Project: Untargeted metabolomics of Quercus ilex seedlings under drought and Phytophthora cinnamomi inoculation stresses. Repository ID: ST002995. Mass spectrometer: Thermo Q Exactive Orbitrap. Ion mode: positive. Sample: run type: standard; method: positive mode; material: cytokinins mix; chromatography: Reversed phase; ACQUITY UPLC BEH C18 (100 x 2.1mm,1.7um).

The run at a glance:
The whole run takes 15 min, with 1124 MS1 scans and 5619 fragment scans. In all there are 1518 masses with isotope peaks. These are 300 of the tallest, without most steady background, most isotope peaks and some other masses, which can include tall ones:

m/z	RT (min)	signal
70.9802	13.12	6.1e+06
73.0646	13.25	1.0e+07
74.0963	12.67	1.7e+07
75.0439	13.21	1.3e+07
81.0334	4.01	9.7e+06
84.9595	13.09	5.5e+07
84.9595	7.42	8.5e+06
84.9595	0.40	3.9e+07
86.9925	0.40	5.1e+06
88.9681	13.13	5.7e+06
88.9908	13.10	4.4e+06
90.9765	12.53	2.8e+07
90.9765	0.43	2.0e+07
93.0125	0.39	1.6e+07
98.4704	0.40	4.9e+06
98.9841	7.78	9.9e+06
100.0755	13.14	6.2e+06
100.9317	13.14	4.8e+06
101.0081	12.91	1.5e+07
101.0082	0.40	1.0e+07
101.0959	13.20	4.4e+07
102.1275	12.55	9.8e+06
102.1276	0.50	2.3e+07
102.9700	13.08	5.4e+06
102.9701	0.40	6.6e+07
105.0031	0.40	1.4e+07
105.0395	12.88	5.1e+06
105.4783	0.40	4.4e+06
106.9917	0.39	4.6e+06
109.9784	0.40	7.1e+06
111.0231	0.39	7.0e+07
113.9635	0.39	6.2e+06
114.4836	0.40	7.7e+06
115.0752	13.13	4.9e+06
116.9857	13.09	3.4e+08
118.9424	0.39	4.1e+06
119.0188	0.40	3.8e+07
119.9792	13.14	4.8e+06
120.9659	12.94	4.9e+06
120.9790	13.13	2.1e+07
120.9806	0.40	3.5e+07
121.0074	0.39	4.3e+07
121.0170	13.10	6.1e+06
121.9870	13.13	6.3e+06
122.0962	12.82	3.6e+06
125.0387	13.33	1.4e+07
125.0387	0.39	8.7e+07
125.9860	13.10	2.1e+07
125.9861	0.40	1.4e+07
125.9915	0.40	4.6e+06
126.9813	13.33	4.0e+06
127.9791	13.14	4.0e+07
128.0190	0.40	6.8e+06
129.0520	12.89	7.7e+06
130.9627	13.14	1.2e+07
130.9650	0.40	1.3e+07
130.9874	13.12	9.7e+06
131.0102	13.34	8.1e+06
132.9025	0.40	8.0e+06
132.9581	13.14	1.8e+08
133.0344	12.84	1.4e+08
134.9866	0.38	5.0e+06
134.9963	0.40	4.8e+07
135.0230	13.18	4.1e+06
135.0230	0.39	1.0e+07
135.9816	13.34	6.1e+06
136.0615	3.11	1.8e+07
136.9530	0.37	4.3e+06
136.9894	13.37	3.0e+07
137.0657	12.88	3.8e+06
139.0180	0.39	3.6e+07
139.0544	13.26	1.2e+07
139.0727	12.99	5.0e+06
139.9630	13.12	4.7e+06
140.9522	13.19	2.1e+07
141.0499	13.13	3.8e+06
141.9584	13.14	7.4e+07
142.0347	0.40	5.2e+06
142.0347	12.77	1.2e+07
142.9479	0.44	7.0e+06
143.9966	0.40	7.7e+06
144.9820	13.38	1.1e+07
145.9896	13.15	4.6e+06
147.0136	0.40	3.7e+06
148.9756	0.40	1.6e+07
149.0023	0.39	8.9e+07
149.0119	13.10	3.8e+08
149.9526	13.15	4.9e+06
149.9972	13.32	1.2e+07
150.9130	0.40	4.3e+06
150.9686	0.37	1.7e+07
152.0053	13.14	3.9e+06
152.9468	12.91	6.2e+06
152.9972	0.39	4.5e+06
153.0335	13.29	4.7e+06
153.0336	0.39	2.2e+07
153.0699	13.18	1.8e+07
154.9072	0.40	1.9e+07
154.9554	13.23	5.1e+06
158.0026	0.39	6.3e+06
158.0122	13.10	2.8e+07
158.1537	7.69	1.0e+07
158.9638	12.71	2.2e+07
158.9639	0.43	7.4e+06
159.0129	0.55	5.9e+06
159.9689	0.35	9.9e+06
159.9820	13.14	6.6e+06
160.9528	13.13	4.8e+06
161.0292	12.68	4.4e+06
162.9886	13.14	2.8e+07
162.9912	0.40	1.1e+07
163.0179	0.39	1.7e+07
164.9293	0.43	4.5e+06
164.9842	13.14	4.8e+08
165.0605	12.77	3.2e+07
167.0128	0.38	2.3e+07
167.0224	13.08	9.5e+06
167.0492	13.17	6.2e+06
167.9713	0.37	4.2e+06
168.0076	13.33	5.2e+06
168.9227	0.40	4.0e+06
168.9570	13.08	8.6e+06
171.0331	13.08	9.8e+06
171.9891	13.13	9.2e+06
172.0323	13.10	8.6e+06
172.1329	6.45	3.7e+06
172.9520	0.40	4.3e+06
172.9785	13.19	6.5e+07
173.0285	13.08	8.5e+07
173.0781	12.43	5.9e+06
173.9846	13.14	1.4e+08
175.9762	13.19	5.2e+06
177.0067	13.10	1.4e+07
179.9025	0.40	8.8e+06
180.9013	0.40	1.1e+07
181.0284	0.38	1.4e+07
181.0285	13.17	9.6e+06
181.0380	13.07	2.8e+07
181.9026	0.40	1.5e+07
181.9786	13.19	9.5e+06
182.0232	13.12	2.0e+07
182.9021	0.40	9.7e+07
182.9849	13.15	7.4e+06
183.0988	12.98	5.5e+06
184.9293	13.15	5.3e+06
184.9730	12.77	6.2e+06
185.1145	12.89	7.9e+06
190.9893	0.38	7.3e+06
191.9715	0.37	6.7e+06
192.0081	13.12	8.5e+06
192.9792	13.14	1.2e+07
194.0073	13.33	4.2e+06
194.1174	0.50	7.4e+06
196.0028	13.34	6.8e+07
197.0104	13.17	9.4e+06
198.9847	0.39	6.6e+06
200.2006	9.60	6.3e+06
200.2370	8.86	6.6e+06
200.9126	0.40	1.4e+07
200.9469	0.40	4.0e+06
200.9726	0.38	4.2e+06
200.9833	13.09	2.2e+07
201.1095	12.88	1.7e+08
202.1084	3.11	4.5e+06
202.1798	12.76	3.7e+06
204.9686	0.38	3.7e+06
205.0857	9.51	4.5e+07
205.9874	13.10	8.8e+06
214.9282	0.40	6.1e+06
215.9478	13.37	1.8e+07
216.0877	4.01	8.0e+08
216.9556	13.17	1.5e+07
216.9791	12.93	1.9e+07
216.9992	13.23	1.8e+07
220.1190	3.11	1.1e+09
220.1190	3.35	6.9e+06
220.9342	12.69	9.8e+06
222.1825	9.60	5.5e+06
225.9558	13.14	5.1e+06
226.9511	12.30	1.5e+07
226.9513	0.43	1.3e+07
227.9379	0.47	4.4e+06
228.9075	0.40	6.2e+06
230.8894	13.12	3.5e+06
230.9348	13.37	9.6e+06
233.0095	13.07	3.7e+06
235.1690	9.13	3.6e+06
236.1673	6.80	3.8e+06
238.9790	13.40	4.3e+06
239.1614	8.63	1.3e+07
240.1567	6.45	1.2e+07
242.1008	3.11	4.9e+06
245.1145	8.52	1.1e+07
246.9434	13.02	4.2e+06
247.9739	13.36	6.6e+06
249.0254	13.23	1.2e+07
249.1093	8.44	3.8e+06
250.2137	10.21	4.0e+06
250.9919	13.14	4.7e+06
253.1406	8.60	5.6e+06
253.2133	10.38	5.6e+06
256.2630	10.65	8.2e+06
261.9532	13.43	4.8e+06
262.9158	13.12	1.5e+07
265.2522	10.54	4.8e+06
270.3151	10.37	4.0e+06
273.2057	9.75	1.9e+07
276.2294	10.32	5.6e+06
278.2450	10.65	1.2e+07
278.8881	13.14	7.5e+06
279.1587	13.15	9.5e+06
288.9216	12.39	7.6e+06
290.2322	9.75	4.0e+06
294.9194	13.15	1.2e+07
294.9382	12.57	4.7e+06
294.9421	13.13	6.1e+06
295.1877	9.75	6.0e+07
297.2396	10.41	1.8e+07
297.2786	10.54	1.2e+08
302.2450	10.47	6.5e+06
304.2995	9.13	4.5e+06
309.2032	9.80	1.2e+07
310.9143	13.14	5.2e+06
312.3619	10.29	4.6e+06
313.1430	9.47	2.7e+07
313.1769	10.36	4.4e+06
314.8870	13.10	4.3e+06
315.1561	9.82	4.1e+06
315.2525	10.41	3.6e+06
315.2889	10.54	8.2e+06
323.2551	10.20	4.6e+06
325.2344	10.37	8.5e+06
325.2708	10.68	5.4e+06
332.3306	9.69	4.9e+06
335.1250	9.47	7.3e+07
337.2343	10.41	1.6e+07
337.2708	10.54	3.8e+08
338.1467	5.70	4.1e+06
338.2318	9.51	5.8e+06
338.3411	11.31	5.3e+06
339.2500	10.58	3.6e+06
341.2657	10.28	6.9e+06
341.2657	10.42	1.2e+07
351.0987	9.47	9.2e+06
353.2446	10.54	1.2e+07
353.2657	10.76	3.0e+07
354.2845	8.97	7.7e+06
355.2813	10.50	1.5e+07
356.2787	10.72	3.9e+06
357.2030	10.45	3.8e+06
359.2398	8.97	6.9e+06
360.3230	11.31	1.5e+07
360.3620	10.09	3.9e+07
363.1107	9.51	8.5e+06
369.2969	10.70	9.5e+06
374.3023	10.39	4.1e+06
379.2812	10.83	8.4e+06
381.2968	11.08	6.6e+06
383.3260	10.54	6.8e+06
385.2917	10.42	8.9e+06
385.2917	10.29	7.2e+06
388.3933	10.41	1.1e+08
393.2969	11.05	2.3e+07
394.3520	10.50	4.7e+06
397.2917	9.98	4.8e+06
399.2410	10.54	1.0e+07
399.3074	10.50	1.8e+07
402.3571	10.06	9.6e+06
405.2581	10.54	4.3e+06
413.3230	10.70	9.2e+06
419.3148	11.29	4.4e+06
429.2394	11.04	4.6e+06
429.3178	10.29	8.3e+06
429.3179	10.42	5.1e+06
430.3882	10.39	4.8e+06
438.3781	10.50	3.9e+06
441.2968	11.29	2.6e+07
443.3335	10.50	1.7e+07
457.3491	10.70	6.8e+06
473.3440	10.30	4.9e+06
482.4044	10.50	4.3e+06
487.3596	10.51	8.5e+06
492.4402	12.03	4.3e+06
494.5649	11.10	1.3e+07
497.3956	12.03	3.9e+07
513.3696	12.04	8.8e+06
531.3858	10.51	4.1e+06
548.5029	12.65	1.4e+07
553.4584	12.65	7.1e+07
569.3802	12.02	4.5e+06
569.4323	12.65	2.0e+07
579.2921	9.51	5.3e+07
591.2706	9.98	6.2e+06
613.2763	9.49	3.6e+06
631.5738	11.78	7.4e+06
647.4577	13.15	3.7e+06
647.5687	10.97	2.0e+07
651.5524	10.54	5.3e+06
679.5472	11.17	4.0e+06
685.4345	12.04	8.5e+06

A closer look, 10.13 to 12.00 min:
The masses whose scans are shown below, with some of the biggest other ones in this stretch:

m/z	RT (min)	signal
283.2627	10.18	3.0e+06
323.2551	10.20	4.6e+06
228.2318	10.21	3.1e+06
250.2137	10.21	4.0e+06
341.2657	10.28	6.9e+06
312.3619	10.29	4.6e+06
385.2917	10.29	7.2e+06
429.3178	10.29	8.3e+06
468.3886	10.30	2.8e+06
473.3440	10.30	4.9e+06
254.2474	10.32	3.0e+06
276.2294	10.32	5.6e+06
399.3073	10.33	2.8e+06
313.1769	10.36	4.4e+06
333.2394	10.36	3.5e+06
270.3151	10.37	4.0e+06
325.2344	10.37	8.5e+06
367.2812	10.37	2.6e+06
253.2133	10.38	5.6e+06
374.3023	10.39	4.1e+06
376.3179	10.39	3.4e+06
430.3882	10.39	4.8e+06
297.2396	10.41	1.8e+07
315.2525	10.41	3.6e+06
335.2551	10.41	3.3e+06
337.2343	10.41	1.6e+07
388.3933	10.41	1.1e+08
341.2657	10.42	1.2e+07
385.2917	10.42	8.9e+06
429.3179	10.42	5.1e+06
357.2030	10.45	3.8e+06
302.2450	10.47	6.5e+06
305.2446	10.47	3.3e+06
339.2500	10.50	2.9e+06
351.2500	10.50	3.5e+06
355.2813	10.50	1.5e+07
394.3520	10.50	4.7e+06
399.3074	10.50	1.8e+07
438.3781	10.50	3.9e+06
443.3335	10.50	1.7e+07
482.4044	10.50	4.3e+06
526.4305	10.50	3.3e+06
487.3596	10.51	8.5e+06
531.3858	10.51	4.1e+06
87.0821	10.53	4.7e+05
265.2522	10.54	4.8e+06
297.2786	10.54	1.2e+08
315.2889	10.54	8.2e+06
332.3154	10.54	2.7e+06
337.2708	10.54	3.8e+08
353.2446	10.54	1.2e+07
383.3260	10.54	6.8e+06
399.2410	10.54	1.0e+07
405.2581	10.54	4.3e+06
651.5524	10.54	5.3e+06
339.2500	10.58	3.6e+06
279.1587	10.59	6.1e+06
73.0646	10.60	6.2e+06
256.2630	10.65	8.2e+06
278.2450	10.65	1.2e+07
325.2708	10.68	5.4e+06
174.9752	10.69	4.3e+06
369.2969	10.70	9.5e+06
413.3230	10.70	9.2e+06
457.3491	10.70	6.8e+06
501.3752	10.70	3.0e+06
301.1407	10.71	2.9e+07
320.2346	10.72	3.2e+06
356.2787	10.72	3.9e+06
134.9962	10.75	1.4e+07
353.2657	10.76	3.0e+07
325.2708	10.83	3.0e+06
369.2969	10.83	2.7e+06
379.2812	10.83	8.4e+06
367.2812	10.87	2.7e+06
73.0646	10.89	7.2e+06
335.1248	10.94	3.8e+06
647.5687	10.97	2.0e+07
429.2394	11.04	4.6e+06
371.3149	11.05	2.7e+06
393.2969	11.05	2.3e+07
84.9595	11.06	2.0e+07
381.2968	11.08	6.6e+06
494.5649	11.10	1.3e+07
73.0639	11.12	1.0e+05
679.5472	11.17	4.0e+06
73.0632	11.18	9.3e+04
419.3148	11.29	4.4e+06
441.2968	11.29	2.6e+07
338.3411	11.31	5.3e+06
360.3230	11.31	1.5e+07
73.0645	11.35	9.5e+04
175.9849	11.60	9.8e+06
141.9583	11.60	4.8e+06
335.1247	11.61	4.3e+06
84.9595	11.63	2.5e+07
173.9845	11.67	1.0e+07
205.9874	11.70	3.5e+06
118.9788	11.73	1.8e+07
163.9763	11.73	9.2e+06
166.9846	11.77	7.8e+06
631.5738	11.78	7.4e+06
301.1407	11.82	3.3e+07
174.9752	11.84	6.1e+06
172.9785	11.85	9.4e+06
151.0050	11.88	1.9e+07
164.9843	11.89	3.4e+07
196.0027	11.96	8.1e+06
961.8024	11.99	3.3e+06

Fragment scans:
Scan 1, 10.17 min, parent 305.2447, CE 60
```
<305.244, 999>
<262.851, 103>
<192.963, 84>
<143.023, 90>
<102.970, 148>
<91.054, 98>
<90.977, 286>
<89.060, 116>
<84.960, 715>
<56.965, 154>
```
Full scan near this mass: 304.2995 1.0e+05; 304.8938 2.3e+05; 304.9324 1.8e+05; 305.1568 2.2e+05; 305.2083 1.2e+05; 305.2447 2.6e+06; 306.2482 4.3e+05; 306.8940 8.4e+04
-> Ion formula C18H34NaO2+; adduct and structure open. Another ion of the same compound would help confirm this.

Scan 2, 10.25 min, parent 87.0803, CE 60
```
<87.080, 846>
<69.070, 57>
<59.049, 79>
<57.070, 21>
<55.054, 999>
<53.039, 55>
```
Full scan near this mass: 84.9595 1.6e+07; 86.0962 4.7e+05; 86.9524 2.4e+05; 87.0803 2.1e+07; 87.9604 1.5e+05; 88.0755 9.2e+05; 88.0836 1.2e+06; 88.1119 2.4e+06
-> Likely formula C5H10O ([M+H]+, ion C5H11O+). Confidence 1.00. Likely class: Organooxygen compounds.
Peak assignments:
- 53.039 C4H5+
- 55.054 C4H7+ (loss of CH4O)
- 59.049 C3H7O+ (loss of C2H4)
- 69.070 C5H9+ (loss of H2O)
- 87.080 C5H11O+ precursor
Possible structures for C5H10O [M+H]+ (probability):
- 6% Pentanal, CCCCC=O
- 5% 2-Pentanone, CCCC(C)=O
- 5% Isovaleraldehyde, CC(C)CC=O
- 84% other

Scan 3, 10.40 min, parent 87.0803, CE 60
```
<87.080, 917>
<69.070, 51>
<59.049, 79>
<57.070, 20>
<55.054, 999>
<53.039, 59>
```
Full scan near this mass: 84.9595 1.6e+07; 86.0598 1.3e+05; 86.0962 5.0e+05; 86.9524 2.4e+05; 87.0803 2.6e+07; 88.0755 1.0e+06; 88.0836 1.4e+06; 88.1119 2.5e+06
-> Ion formula C5H11O+; adduct and structure open. Confidence 1.00.
Peak assignments:
- 53.039 C4H5+
- 55.054 C4H7+ (loss of CH4O)
- 59.049 C3H7O+ (loss of C2H4)
- 69.070 C5H9+ (loss of H2O)
- 87.080 C5H11O+ precursor

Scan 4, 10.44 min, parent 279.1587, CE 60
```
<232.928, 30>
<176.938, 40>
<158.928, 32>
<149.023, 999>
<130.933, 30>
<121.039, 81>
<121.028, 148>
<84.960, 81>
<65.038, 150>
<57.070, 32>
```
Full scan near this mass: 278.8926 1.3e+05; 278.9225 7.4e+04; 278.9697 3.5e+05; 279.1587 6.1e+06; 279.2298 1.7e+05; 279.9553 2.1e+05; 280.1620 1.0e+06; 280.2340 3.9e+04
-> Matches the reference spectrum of Dibutyl phthalate. Formula C16H22O4, ion [M+H]+, structure CCCCOC(=O)c1ccccc1C(=O)OCCCC. No standard was run, so an isomer is possible. Class: Benzenoids > Benzene and substituted derivatives.
Peak assignments:
- 57.070 C4H9+
- 65.038 C5H5+
- 121.028 C7H5O2+
- 149.023 C8H5O3+

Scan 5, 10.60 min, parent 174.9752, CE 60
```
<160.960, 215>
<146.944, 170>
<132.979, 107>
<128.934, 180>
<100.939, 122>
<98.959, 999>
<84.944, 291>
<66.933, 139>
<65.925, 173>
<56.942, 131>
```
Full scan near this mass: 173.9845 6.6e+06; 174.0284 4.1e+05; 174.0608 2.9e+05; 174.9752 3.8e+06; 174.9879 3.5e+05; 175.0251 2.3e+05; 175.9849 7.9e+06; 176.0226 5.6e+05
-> Likely inorganic or metal-containing ion. Confidence 0.80.

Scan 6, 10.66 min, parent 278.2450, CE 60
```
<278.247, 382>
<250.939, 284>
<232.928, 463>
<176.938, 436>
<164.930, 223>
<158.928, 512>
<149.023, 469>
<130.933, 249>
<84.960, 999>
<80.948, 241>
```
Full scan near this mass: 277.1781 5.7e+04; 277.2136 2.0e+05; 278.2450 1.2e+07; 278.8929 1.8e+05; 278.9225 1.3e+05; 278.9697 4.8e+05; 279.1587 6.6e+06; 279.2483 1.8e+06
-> Ion formula C16H33NNaO+; adduct and structure open. Another ion of the same compound would help confirm this. Some main peaks are unassigned, so the spectrum may be mixed.

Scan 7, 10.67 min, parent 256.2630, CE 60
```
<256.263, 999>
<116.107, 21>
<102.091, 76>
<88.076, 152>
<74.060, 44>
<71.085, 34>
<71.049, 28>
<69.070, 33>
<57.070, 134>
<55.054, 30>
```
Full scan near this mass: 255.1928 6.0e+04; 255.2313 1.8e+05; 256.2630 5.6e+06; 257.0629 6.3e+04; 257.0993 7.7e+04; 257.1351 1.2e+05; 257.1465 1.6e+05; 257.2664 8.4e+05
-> Palmitamide, C16H33NO, [M+H]+, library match (level 2). SMILES CCCCCCCCCCCCCCCC(N)=O Lipid shorthand: FA 16:0 amide. Chain isomers are possible.
Peak assignments:
- 55.054 C4H7+
- 57.070 C4H9+
- 69.070 C5H9+
- 71.049 C4H7O+
- 71.085 C5H11+
- 74.060 C3H8NO+
- 88.076 C4H10NO+
- 102.091 C5H12NO+
- 116.107 C6H14NO+
- 256.263 C16H34NO+ precursor

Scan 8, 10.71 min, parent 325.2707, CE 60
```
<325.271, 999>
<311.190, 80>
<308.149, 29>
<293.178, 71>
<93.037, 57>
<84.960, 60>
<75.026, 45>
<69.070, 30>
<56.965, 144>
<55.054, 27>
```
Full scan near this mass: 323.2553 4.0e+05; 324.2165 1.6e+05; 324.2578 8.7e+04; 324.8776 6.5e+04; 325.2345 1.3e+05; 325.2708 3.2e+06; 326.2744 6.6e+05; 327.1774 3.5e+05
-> No confident match or formula.

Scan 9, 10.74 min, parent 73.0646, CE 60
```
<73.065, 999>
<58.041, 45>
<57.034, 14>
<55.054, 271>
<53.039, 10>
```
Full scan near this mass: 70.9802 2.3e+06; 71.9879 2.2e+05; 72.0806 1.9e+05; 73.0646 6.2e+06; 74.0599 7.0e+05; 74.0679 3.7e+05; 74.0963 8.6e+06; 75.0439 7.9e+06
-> Likely formula C4H8O ([M+H]+, ion C4H9O+). Confidence 0.95. Likely class: Organooxygen compounds.
Peak assignments:
- 55.054 C4H7+ (loss of H2O)
- 57.034 C3H5O+ (loss of CH4)
- 73.065 C4H9O+ precursor
Possible structures for C4H8O [M+H]+ (probability):
- 29% Butanone, CCC(C)=O
- 11% 2-methylpropanal, CC(C)C=O
- 60% other

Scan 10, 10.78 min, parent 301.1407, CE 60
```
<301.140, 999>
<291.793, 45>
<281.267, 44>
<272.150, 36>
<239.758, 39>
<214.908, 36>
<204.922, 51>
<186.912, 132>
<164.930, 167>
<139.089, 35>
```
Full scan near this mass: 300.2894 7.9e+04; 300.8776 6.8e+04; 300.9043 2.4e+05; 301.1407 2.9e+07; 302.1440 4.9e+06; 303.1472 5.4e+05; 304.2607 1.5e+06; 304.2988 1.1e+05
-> Ion formula C16H22NaO4+; adduct and structure open. Another ion of the same compound would help confirm this.

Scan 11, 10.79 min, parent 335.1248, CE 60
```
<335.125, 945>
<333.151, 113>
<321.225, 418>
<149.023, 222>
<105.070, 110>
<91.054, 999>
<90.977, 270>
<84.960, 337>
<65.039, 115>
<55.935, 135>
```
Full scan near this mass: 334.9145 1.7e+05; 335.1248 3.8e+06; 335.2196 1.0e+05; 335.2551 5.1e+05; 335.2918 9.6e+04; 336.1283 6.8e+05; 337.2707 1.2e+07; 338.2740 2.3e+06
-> Likely Benzyl butyl phthalate, CCCCOC(=O)c1ccccc1C(=O)OCc1ccccc1 or a close isomer (C19H20O4, [M+Na]+). A better scan would help confirm this. Confidence 0.81.
Peak assignments:
- 65.039 C5H5+
- 91.054 C7H7+
- 105.070 C8H9+
- 149.023 C8H5O3+
- 335.125 C19H20NaO4+ precursor

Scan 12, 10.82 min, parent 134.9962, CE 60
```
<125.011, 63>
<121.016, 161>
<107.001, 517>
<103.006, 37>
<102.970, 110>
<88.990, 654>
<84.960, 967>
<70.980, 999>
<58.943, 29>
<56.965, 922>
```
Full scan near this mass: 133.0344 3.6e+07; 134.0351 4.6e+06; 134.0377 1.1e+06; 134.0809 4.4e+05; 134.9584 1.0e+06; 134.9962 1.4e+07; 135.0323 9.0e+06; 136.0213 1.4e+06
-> Reads as calcium adduct ion (CaC2H7O4+). Confidence 0.78.

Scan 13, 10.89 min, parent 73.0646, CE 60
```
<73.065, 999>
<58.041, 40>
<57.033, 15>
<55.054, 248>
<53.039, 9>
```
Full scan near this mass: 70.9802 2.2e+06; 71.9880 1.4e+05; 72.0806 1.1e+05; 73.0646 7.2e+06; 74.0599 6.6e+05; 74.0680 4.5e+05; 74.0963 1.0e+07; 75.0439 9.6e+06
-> Likely formula C4H8O ([M+H]+, ion C4H9O+). Confidence 0.95. Likely class: Organooxygen compounds.
Peak assignments:
- 55.054 C4H7+ (loss of H2O)
- 57.033 C3H5O+ (loss of CH4)
- 73.065 C4H9O+ precursor
Possible structures for C4H8O [M+H]+ (probability):
- 29% Butanone, CCC(C)=O
- 11% 2-methylpropanal, CC(C)C=O
- 60% other

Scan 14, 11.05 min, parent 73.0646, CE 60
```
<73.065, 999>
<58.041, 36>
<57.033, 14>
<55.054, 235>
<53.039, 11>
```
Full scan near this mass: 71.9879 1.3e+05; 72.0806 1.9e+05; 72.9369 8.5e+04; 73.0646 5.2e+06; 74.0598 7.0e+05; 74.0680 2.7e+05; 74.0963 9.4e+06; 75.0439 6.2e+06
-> Likely formula C4H8O ([M+H]+, ion C4H9O+). Confidence 0.95. Likely class: Organooxygen compounds.
Peak assignments:
- 55.054 C4H7+ (loss of H2O)
- 57.033 C3H5O+ (loss of CH4)
- 73.065 C4H9O+ precursor
Possible structures for C4H8O [M+H]+ (probability):
- 29% Butanone, CCC(C)=O
- 11% 2-methylpropanal, CC(C)C=O
- 60% other

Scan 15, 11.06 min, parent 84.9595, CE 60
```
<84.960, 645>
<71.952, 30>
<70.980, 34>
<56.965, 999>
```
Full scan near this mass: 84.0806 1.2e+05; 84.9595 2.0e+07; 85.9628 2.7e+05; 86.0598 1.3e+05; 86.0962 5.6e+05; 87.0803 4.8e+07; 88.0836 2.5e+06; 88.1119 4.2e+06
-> Likely inorganic or metal-containing ion. Confidence 0.80.

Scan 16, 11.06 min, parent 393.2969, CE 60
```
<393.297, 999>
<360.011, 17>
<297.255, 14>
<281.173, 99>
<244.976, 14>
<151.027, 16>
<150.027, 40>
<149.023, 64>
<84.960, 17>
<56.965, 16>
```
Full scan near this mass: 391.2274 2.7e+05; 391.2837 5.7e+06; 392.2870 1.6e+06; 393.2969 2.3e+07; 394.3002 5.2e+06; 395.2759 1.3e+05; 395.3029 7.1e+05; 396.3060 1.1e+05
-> [M+Na]+ of C22H42O4, probably Di(2-ethylhexyl) adipate, CCCCC(CC)COC(=O)CCCCC(=O)OCC(CC)CCCC.

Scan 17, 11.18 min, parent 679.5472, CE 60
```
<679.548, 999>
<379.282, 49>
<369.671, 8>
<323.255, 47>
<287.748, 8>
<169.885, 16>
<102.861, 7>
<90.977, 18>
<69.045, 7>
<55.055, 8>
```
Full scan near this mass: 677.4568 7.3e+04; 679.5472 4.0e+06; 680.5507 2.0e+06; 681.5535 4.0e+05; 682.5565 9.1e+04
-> No confident match or formula.

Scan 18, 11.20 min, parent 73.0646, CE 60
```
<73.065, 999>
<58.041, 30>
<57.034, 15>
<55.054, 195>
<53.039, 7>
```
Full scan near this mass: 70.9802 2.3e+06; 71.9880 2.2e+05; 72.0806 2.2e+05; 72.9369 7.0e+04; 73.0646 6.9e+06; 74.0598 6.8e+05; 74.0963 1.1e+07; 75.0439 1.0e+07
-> Likely formula C4H8O ([M+H]+, ion C4H9O+). Confidence 0.95. Likely class: Organooxygen compounds.
Peak assignments:
- 55.054 C4H7+ (loss of H2O)
- 57.034 C3H5O+ (loss of CH4)
- 73.065 C4H9O+ precursor
Possible structures for C4H8O [M+H]+ (probability):
- 29% Butanone, CCC(C)=O
- 11% 2-methylpropanal, CC(C)C=O
- 60% other

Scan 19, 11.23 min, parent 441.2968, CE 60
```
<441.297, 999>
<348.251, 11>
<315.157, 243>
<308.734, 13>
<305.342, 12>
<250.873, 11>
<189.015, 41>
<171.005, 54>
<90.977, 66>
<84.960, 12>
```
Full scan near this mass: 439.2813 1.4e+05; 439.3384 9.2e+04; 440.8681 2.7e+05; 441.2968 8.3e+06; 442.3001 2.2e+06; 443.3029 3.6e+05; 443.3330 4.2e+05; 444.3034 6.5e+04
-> Ion formula probably C26H42NaO4+. Confidence 0.73. Likely class: Benzene and substituted derivatives. A better scan would help confirm this.
Peak assignments:
- 189.015 C8H6NaO4+
- 315.157 C17H24NaO4+
- 441.297 C26H42NaO4+ precursor
Possible structures for C26H42O4 [M+Na]+ (probability):
- 26% Diisononyl phthalate, CC(C)CCCCCCOC(=O)c1ccccc1C(=O)OCCCCCCC(C)C
- 3% Bis(3,5,5-trimethylhexyl) phthalate, CC(CCOC(=O)c1ccccc1C(=O)OCCC(C)CC(C)(C)C)CC(C)(C)C
- 71% other

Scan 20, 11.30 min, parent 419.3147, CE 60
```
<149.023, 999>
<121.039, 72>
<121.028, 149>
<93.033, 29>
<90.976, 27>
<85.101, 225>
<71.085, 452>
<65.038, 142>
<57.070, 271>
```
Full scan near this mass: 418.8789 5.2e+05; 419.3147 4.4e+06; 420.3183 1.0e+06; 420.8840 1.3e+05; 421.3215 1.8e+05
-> Putatively Diisononyl phthalate (C26H42O4, [M+H]+): CC(C)CCCCCCOC(=O)c1ccccc1C(=O)OCCCCCCC(C)C The isomer Maxacalcitol (C=C1C(=CC=C2CCCC3(C)C2CCC3C(C)OCCC(C)(C)O)CC(O)CC1O) fits about as well.
Peak assignments:
- 57.070 C4H9+
- 71.085 C5H11+
- 85.101 C6H13+
- 121.028 C7H5O2+
- 149.023 C8H5O3+

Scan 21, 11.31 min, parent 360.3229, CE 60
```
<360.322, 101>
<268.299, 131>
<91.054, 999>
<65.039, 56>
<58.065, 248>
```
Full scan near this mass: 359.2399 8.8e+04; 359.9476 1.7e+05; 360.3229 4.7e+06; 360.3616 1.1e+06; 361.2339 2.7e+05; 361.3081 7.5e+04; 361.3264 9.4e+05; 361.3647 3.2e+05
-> Tentatively the lipid FA 22:1 amide (C22H43NO, [M+Na]+). Another ion of the same compound would help confirm this. Confidence 0.54.
Peak assignments:
- 58.065 C3H8N+
- 65.039 C5H5+
- 91.054 C7H7+
- 268.299 C18H38N+ (loss of C4H5NaO)
- 360.322 C22H43NNaO+ precursor

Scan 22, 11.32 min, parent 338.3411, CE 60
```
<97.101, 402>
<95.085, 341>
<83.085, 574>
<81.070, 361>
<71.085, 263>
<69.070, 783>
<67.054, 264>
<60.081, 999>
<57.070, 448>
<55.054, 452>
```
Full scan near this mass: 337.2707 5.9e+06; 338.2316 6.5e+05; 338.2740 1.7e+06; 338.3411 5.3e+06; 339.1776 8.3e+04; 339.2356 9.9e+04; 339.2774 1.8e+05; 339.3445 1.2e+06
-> Elutes with scan 21, and the two masses fit one molecule, C22H43NO, as [M+Na]+ there and [M+H]+ here. Tentatively the lipid FA 22:1 amide (C22H43NO, [M+H]+). Confidence 0.57.
Peak assignments:
- 55.054 C4H7+
- 57.070 C4H9+
- 60.081 C3H10N+
- 67.054 C5H7+
- 69.070 C5H9+
- 71.085 C5H11+
- 81.070 C6H9+
- 83.085 C6H11+
- 95.085 C7H11+
- 97.101 C7H13+

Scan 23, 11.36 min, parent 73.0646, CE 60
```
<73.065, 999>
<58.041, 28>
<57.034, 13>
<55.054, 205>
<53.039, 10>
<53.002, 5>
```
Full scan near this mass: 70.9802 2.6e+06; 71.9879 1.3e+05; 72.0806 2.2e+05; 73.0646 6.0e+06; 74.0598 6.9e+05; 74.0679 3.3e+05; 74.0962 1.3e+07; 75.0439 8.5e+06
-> Likely formula C4H8O ([M+H]+, ion C4H9O+). Confidence 0.95. Likely class: Organooxygen compounds.
Peak assignments:
- 55.054 C4H7+ (loss of H2O)
- 57.034 C3H5O+ (loss of CH4)
- 73.065 C4H9O+ precursor
Possible structures for C4H8O [M+H]+ (probability):
- 29% Butanone, CCC(C)=O
- 11% 2-methylpropanal, CC(C)C=O
- 60% other

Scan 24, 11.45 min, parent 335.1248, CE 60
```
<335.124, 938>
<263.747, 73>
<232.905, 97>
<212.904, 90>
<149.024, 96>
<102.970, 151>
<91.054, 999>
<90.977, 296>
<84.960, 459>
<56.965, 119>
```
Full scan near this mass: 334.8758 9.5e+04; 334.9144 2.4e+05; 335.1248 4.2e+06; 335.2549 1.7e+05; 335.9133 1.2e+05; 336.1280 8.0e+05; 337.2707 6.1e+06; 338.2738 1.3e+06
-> Likely Benzyl butyl phthalate, CCCCOC(=O)c1ccccc1C(=O)OCc1ccccc1 or a close isomer (C19H20O4, [M+Na]+).

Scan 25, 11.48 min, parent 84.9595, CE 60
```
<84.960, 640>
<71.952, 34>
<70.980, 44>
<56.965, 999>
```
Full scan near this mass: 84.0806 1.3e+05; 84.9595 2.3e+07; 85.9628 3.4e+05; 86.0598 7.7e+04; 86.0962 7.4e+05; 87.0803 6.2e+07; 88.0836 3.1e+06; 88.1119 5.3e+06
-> Likely inorganic or metal-containing ion. Confidence 0.80.

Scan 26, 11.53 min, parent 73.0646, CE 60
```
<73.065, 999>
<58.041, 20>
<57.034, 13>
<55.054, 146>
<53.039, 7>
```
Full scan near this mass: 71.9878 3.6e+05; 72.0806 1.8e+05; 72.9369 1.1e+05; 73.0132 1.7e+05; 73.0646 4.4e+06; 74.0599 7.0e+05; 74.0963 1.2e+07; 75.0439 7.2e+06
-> Likely formula C4H8O ([M+H]+, ion C4H9O+). Confidence 0.95. Likely class: Organooxygen compounds.
Peak assignments:
- 55.054 C4H7+ (loss of H2O)
- 57.034 C3H5O+ (loss of CH4)
- 73.065 C4H9O+ precursor
Possible structures for C4H8O [M+H]+ (probability):
- 29% Butanone, CCC(C)=O
- 11% 2-methylpropanal, CC(C)C=O
- 60% other

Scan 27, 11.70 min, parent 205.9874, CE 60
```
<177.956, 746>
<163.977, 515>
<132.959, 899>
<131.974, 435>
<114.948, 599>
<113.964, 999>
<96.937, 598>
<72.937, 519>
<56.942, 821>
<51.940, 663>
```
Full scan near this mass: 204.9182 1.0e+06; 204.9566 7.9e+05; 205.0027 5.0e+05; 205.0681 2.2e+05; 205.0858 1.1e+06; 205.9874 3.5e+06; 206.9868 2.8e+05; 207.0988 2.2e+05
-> Likely inorganic or metal-containing ion. Confidence 0.80.

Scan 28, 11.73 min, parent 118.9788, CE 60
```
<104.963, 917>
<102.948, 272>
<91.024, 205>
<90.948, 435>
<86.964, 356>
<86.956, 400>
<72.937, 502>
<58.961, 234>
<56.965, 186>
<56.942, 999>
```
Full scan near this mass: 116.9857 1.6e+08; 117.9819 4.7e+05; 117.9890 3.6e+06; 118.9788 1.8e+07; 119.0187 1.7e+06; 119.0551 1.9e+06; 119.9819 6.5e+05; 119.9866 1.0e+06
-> Precursor loses C2H4 to 90.948, C2H6O to 72.937.

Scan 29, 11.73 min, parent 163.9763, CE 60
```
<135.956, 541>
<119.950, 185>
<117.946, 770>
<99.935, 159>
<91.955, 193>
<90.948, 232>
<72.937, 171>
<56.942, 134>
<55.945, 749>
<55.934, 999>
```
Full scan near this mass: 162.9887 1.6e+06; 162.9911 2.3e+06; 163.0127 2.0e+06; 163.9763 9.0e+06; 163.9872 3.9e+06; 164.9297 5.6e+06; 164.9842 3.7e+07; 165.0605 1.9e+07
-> Likely inorganic or metal-containing ion. Confidence 0.80.

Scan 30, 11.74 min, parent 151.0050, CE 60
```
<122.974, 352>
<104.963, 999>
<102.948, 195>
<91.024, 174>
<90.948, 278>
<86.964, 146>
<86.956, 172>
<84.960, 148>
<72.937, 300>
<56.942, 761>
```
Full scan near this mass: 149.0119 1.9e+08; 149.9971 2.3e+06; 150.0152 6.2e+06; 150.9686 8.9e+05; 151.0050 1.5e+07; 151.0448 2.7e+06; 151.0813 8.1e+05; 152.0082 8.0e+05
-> Likely inorganic or metal-containing ion. Confidence 0.80.

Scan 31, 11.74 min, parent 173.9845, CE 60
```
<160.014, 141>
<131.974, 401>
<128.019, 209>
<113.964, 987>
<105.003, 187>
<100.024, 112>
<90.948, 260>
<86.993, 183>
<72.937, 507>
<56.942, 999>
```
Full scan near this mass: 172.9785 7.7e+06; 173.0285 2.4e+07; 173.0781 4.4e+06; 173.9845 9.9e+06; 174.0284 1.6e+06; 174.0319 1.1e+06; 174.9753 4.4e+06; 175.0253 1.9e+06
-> Likely inorganic or metal-containing ion. Confidence 0.80.

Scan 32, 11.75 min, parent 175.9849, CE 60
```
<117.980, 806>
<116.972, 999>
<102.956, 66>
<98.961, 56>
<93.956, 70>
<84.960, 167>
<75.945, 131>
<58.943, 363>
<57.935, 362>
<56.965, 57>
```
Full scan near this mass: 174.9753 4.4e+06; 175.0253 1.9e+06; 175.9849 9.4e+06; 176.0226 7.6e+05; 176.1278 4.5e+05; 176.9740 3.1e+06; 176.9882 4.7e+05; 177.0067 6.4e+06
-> Likely inorganic or metal-containing ion. Confidence 0.80.

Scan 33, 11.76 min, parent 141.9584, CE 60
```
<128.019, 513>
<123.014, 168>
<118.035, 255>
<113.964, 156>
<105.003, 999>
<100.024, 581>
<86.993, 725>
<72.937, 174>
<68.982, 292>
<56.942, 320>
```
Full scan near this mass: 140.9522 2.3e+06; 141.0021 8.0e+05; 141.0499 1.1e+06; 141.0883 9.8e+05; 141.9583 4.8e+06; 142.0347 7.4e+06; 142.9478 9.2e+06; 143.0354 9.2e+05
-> No confident match or formula. The spectrum may be mixed.

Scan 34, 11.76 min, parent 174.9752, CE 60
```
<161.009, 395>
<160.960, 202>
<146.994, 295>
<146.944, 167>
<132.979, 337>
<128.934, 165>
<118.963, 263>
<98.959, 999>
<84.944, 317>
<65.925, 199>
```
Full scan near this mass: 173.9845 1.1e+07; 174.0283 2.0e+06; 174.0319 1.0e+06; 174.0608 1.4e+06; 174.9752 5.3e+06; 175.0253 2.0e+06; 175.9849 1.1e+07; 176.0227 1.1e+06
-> Likely inorganic or metal-containing ion. Confidence 0.80.

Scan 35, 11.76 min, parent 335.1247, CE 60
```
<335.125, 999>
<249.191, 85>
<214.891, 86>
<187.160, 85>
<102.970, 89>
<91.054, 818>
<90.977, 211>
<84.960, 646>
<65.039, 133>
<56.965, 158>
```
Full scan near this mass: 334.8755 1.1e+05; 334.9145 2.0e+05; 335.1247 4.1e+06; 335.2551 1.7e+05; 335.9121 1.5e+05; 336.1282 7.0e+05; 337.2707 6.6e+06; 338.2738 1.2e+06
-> Likely Benzyl butyl phthalate, CCCCOC(=O)c1ccccc1C(=O)OCc1ccccc1 or a close isomer (C19H20O4, [M+Na]+).

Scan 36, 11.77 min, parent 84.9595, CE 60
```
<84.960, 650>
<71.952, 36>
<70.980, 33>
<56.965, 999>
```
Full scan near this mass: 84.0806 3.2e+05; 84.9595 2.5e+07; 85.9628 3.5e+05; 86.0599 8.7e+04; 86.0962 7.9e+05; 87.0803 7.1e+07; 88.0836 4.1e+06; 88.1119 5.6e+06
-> Likely inorganic or metal-containing ion. Confidence 0.80.

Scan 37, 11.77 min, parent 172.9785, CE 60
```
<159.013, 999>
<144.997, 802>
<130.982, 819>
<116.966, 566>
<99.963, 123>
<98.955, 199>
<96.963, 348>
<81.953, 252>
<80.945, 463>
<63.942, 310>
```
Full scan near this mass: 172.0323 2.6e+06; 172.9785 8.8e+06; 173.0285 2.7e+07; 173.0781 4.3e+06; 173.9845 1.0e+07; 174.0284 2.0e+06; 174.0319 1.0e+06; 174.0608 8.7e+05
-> Likely inorganic or metal-containing ion. Confidence 0.80. The spectrum may be mixed.

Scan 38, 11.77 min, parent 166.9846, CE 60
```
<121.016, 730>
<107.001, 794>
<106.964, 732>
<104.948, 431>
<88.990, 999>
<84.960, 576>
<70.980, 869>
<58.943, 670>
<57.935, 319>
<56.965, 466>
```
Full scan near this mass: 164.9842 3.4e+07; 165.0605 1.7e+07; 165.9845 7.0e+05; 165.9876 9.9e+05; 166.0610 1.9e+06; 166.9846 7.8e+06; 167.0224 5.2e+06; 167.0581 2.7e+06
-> Likely inorganic or metal-containing ion. Confidence 0.80. The spectrum may be mixed.

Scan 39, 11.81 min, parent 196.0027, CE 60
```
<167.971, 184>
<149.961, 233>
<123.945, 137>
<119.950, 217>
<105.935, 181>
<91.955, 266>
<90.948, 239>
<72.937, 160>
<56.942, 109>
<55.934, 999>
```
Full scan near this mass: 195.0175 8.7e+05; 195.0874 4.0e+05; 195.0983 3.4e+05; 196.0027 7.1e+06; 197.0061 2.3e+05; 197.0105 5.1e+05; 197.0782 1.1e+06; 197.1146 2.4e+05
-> Likely inorganic or metal-containing ion. Confidence 0.80.

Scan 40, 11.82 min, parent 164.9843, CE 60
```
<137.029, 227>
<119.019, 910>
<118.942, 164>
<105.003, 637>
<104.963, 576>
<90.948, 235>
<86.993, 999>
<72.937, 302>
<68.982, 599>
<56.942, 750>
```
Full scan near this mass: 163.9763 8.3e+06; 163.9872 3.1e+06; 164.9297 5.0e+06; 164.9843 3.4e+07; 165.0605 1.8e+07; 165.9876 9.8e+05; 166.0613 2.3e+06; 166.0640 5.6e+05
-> Likely inorganic or metal-containing ion. Confidence 0.80.

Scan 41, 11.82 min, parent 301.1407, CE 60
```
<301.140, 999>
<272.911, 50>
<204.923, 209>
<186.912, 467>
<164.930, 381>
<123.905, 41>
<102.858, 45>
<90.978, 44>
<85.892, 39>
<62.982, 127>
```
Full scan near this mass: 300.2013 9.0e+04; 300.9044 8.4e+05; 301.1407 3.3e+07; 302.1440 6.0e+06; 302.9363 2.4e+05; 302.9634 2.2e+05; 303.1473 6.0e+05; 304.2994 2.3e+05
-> Ion formula C16H22NaO4+; adduct and structure open. Another ion of the same compound would help confirm this. Some main peaks are unassigned, so the spectrum may be mixed.

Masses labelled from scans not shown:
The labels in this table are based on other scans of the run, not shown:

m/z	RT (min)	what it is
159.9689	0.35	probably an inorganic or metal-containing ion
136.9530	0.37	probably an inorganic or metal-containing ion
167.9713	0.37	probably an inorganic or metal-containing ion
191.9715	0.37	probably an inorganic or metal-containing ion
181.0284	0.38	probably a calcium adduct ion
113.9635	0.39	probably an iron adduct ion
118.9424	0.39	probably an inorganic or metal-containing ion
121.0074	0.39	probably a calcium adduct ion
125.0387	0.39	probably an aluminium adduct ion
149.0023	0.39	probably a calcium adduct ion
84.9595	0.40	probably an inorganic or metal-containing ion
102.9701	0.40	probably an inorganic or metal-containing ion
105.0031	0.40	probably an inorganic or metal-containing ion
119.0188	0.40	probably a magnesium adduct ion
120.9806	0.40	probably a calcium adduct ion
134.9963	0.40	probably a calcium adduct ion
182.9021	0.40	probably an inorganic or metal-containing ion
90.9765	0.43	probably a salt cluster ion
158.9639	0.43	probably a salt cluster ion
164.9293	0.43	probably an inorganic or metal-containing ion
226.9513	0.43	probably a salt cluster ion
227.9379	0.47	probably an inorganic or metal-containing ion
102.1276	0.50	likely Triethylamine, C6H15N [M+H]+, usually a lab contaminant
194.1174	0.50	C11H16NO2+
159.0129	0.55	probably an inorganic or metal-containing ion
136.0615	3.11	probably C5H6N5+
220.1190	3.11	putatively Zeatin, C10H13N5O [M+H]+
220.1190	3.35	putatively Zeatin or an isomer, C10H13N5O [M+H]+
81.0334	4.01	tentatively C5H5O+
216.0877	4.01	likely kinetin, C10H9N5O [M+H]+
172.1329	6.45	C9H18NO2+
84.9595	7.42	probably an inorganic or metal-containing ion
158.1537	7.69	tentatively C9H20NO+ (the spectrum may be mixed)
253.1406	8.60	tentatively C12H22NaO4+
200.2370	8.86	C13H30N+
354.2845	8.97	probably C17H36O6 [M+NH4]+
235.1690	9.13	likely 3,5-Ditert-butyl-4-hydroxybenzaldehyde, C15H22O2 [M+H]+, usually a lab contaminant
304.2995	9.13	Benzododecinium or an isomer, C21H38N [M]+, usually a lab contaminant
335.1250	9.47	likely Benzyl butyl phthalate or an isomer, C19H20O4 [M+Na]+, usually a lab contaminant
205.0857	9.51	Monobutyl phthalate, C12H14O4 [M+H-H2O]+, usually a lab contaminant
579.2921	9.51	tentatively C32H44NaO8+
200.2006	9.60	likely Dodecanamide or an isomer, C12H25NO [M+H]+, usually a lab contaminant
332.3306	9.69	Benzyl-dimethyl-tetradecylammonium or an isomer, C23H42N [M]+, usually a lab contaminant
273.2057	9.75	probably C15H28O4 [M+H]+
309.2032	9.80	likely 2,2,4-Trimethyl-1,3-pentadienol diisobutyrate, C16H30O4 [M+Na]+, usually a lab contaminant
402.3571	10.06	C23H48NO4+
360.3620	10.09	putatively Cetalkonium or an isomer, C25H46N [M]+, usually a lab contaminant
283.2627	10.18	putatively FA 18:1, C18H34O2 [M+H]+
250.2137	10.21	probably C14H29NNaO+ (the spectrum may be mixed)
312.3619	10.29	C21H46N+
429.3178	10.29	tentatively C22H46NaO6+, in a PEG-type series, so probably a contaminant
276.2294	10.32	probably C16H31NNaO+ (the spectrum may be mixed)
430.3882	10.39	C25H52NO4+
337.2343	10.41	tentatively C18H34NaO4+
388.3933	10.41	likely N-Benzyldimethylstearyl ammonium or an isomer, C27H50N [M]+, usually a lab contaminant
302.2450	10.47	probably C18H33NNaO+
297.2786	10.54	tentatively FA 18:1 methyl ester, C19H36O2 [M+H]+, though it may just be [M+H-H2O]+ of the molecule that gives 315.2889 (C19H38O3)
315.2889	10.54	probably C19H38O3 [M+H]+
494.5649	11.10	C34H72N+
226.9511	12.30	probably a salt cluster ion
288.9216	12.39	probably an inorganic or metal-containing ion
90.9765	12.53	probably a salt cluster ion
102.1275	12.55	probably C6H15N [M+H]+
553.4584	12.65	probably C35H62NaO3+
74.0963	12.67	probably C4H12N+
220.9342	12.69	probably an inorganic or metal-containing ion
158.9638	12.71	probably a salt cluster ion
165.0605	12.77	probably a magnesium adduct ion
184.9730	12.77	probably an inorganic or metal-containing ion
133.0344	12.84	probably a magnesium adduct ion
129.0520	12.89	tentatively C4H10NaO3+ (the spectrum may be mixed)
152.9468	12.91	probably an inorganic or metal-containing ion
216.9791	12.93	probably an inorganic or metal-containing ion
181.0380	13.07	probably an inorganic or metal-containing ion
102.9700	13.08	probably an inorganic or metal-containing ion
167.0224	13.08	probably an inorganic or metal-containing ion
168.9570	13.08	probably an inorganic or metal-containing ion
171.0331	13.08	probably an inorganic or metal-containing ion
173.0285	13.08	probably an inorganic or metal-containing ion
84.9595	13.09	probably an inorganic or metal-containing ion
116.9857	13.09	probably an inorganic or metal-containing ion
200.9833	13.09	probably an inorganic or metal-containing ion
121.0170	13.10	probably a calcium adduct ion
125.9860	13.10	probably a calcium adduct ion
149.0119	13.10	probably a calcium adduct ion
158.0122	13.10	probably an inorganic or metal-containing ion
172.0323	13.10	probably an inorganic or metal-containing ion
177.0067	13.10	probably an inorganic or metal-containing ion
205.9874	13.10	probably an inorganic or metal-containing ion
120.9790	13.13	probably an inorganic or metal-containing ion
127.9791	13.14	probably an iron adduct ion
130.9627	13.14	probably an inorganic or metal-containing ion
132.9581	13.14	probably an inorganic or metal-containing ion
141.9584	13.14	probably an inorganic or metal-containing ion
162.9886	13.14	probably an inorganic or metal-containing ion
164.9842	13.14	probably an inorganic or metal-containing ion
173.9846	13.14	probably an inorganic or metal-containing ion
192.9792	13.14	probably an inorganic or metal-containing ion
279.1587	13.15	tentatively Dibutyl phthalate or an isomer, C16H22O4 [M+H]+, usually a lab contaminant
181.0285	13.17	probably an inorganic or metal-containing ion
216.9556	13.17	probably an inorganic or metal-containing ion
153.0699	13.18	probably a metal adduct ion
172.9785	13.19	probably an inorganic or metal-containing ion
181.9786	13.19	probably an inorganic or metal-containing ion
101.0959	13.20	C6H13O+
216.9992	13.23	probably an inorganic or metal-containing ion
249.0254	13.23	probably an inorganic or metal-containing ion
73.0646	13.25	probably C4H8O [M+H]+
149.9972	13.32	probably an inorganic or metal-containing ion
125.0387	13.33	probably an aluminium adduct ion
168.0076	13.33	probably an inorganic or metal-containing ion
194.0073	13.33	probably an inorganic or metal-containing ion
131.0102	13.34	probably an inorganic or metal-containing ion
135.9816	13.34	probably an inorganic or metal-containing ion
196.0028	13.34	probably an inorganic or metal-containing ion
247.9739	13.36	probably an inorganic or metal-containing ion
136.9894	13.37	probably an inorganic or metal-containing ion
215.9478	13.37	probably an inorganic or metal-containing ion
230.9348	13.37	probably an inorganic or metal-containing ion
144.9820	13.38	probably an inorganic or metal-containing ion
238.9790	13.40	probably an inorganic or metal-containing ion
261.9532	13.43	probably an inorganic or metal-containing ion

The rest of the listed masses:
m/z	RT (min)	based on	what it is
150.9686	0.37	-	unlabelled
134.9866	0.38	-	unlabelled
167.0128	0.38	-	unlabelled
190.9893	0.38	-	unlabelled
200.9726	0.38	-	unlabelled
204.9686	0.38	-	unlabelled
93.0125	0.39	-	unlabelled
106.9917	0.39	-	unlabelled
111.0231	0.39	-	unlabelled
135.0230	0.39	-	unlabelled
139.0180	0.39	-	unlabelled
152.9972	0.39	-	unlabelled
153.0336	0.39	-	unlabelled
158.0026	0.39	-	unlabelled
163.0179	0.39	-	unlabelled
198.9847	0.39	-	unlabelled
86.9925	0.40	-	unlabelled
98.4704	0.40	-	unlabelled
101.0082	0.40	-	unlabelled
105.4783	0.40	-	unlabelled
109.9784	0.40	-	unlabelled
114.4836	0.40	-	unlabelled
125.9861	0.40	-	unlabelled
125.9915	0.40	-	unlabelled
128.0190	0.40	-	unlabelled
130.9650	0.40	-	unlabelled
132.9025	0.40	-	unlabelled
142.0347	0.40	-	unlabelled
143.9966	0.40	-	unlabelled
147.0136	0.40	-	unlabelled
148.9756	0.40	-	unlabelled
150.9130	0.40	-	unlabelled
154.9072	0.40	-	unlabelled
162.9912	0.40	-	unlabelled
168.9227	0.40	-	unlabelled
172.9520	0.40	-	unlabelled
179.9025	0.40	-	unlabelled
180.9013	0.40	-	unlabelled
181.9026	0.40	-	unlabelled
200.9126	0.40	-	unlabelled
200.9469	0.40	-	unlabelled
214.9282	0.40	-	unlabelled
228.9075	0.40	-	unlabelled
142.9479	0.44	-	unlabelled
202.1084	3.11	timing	probably [M+H-H2O]+ of the molecule that gives 220.1190 (putatively Zeatin)
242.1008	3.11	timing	probably [M+Na]+ of the molecule that gives 220.1190 (putatively Zeatin)
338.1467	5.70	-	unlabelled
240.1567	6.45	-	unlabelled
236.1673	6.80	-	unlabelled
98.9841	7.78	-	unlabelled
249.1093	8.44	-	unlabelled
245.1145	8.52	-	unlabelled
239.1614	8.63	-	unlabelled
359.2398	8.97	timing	probably [M+Na]+ of the molecule that gives 354.2845 (C17H36O6)
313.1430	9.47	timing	probably [M+H]+ of the molecule that gives 335.1250 (likely Benzyl butyl phthalate or an isomer), usually a lab contaminant
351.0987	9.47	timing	probably [M+K]+ of the molecule that gives 335.1250 (likely Benzyl butyl phthalate or an isomer), usually a lab contaminant
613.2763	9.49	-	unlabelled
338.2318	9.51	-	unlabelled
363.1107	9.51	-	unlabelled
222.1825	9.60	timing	probably [M+Na]+ of the molecule that gives 200.2006 (likely Dodecanamide or an isomer), usually a lab contaminant
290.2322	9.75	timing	probably [M+NH4]+ of the molecule that gives 273.2057 (C15H28O4)
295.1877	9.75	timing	probably [M+Na]+ of the molecule that gives 273.2057 (C15H28O4)
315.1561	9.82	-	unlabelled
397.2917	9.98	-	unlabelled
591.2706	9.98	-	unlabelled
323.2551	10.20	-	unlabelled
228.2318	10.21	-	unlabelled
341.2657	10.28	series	likely a PEG-type polymer or detergent, in a series with steps of C2H4O
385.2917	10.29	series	likely a PEG-type polymer or detergent, in a series with steps of C2H4O
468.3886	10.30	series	likely a PEG-type polymer or detergent, in a series with steps of C2H4O
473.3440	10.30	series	likely a PEG-type polymer or detergent, in a series with steps of C2H4O
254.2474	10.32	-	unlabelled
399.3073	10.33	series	likely a PEG-type polymer or detergent, in a series with steps of C2H4O
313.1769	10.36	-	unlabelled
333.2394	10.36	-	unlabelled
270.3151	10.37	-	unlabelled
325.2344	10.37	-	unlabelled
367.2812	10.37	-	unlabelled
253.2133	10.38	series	likely a PEG-type polymer or detergent, in a series with steps of C2H4O
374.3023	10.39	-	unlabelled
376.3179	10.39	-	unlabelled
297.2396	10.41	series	likely a PEG-type polymer or detergent, in a series with steps of C2H4O
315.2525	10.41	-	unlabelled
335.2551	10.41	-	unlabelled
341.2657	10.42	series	likely a PEG-type polymer or detergent, in a series with steps of C2H4O
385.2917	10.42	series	likely a PEG-type polymer or detergent, in a series with steps of C2H4O
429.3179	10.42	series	likely a PEG-type polymer or detergent, in a series with steps of C2H4O
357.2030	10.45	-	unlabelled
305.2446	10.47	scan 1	probably C18H34NaO2+
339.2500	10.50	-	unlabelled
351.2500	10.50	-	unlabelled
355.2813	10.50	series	likely a PEG-type polymer or detergent, in a series with steps of C2H4O
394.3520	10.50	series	likely a PEG-type polymer or detergent, in a series with steps of C2H4O
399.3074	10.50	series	likely a PEG-type polymer or detergent, in a series with steps of C2H4O
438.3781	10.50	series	likely a PEG-type polymer or detergent, in a series with steps of C2H4O
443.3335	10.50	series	likely a PEG-type polymer or detergent, in a series with steps of C2H4O
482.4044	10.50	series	likely a PEG-type polymer or detergent, in a series with steps of C2H4O
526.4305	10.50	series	likely a PEG-type polymer or detergent, in a series with steps of C2H4O
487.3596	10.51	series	likely a PEG-type polymer or detergent, in a series with steps of C2H4O
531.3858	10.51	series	likely a PEG-type polymer or detergent, in a series with steps of C2H4O
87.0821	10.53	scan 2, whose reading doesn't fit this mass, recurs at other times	unlabelled (perhaps background, or a peak's tail)
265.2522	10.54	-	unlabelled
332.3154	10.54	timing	probably [M+NH4]+ of the molecule that gives 315.2889 (C19H38O3)
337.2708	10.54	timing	probably [M+Na]+ of the molecule that gives 315.2889 (C19H38O3)
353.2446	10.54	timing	probably [M+K]+ of the molecule that gives 315.2889 (C19H38O3)
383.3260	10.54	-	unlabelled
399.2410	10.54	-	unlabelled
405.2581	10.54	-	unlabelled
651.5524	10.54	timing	probably [2M+Na]+ of the molecule that gives 315.2889 (C19H38O3)
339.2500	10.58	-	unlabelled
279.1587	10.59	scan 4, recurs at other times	putatively Dibutyl phthalate or an isomer, C16H22O4 [M+H]+, usually a lab contaminant (perhaps background, or a peak's tail)
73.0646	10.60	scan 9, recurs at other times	probably C4H8O [M+H]+ (perhaps background, or a peak's tail)
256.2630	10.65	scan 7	putatively Palmitamide or an isomer, C16H33NO [M+H]+, usually a lab contaminant
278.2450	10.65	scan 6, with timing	probably [M+Na]+ of the molecule that gives 256.2630 (putatively Palmitamide or an isomer), usually a lab contaminant
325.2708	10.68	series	likely a PEG-type polymer or detergent, in a series with steps of C2H4O
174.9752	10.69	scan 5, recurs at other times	probably an inorganic or metal-containing ion (perhaps background, or a peak's tail)
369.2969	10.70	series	likely a PEG-type polymer or detergent, in a series with steps of C2H4O
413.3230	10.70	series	likely a PEG-type polymer or detergent, in a series with steps of C2H4O
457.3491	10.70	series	likely a PEG-type polymer or detergent, in a series with steps of C2H4O
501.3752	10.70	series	likely a PEG-type polymer or detergent, in a series with steps of C2H4O
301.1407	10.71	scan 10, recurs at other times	probably C16H22NaO4+ (perhaps background, or a peak's tail)
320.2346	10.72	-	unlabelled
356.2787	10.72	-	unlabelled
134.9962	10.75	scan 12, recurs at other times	probably a calcium adduct ion (perhaps background, or a peak's tail)
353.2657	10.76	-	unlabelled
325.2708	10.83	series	likely a PEG-type polymer or detergent, in a series with steps of C2H4O
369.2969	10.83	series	likely a PEG-type polymer or detergent, in a series with steps of C2H4O
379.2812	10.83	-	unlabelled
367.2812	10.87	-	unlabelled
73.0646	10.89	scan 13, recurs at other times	probably C4H8O [M+H]+ (perhaps background, or a peak's tail)
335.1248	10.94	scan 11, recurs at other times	likely Benzyl butyl phthalate or an isomer, C19H20O4 [M+Na]+, usually a lab contaminant (perhaps background, or a peak's tail)
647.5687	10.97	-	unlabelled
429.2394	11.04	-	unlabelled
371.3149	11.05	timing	probably [M+H]+ of the molecule that gives 393.2969 (likely Di(2-ethylhexyl) adipate), usually a lab contaminant
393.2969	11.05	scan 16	likely Di(2-ethylhexyl) adipate, C22H42O4 [M+Na]+, usually a lab contaminant
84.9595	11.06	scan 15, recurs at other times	probably an inorganic or metal-containing ion (perhaps background, or a peak's tail)
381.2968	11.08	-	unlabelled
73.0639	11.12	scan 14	probably C4H8O [M+H]+
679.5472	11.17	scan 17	unlabelled
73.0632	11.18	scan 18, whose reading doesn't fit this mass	unlabelled
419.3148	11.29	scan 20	putatively Diisononyl phthalate or an isomer, C26H42O4 [M+H]+, usually a lab contaminant
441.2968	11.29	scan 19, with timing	probably [M+Na]+ of the molecule that gives 419.3148 (putatively Diisononyl phthalate or an isomer), usually a lab contaminant
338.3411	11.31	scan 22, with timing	probably [M+H]+ of the molecule that gives 360.3230 (tentatively FA 22:1 amide), usually a lab contaminant
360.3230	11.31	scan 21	tentatively FA 22:1 amide, C22H43NO [M+Na]+, usually a lab contaminant
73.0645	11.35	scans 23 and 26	probably C4H8O [M+H]+
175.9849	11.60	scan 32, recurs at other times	probably an inorganic or metal-containing ion (perhaps background, or a peak's tail)
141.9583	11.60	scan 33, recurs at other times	unlabelled (perhaps background, or a peak's tail)
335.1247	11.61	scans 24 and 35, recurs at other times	likely Benzyl butyl phthalate or an isomer, C19H20O4 [M+Na]+, usually a lab contaminant (perhaps background, or a peak's tail)
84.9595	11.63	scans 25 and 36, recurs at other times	probably an inorganic or metal-containing ion (perhaps background, or a peak's tail)
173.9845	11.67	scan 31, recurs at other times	probably an inorganic or metal-containing ion (perhaps background, or a peak's tail)
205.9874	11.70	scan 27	probably an inorganic or metal-containing ion
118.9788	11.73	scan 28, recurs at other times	unlabelled (perhaps background, or a peak's tail)
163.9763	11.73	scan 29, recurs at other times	probably an inorganic or metal-containing ion (perhaps background, or a peak's tail)
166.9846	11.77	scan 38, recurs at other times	probably an inorganic or metal-containing ion (perhaps background, or a peak's tail)
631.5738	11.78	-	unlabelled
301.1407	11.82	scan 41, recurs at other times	probably C16H22NaO4+ (the spectrum may be mixed) (perhaps background, or a peak's tail)
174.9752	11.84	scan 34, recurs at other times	probably an inorganic or metal-containing ion (perhaps background, or a peak's tail)
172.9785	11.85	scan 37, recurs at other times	probably an inorganic or metal-containing ion (perhaps background, or a peak's tail)
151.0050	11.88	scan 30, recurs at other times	probably an inorganic or metal-containing ion (perhaps background, or a peak's tail)
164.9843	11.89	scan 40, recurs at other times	probably an inorganic or metal-containing ion (perhaps background, or a peak's tail)
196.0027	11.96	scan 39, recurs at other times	probably an inorganic or metal-containing ion (perhaps background, or a peak's tail)
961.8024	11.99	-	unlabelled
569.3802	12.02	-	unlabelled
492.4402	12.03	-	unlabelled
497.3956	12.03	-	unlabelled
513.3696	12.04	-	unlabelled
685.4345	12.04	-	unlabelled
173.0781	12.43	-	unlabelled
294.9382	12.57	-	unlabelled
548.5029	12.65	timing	probably [M+NH4]+ of the molecule that gives 553.4584 (C35H62O3)
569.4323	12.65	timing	probably [M+K]+ of the molecule that gives 553.4584 (C35H62O3)
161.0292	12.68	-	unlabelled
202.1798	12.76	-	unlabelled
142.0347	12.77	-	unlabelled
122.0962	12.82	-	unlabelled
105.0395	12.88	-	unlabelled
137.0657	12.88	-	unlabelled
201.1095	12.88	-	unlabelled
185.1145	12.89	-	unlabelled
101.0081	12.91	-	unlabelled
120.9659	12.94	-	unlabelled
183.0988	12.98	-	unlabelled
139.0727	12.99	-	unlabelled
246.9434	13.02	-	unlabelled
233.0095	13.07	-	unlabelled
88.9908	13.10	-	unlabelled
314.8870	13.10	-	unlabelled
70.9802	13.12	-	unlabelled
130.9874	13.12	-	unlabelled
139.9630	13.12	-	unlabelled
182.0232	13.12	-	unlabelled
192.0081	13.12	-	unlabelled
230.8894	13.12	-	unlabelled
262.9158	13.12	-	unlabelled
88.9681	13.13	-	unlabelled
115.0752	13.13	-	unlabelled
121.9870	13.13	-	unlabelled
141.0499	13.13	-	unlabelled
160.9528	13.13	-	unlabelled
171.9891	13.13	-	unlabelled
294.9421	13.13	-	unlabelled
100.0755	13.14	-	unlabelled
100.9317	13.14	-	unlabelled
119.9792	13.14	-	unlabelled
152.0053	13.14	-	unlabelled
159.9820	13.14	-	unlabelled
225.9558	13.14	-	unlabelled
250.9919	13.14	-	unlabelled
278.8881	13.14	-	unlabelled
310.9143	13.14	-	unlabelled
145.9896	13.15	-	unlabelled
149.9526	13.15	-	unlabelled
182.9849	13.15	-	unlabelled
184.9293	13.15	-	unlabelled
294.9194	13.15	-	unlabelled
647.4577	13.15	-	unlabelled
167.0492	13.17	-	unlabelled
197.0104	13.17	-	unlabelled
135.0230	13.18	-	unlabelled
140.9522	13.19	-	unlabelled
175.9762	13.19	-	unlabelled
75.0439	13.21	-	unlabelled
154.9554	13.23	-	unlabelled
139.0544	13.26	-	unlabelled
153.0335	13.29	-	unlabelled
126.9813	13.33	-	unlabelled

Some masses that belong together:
- At 3.11 min, 3 masses probably come from one molecule, putatively Zeatin (C10H13N5O): 220.1190 [M+H]+, 242.1008 [M+Na]+ and 202.1084 [M+H-H2O]+.
- At 8.97 min, 2 masses probably come from one molecule, C17H36O6: 354.2845 [M+NH4]+ and 359.2398 [M+Na]+.
- At 9.47 min, 3 masses probably come from one molecule, likely Benzyl butyl phthalate or an isomer (C19H20O4), usually a lab contaminant: 335.1250 [M+Na]+, 313.1430 [M+H]+ and 351.0987 [M+K]+.
- At 9.60 min, 2 masses probably come from one molecule, likely Dodecanamide or an isomer (C12H25NO), usually a lab contaminant: 200.2006 [M+H]+ and 222.1825 [M+Na]+.
- At 9.75 min, 3 masses probably come from one molecule, C15H28O4: 273.2057 [M+H]+, 295.1877 [M+Na]+ and 290.2322 [M+NH4]+.
- At 10.54 min, 5 masses probably come from one molecule, C19H38O3: 315.2889 [M+H]+, 337.2708 [M+Na]+, 332.3154 [M+NH4]+, 353.2446 [M+K]+ and 651.5524 [2M+Na]+.
- At 10.65 min, 2 masses probably come from one molecule, putatively Palmitamide or an isomer (C16H33NO), usually a lab contaminant: 256.2630 [M+H]+ and 278.2450 [M+Na]+.
- At 11.05 min, 2 masses probably come from one molecule, likely Di(2-ethylhexyl) adipate (C22H42O4), usually a lab contaminant: 393.2969 [M+Na]+ and 371.3149 [M+H]+.
- At 11.29 min, 2 masses probably come from one molecule, putatively Diisononyl phthalate or an isomer (C26H42O4), usually a lab contaminant: 419.3148 [M+H]+ and 441.2968 [M+Na]+.
- At 11.31 min, 2 masses probably come from one molecule, tentatively FA 22:1 amide (C22H43NO), usually a lab contaminant: 360.3230 [M+Na]+ and 338.3411 [M+H]+.
- At 12.65 min, 3 masses probably come from one molecule, C35H62O3: 553.4584 [M+Na]+, 548.5029 [M+NH4]+ and 569.4323 [M+K]+.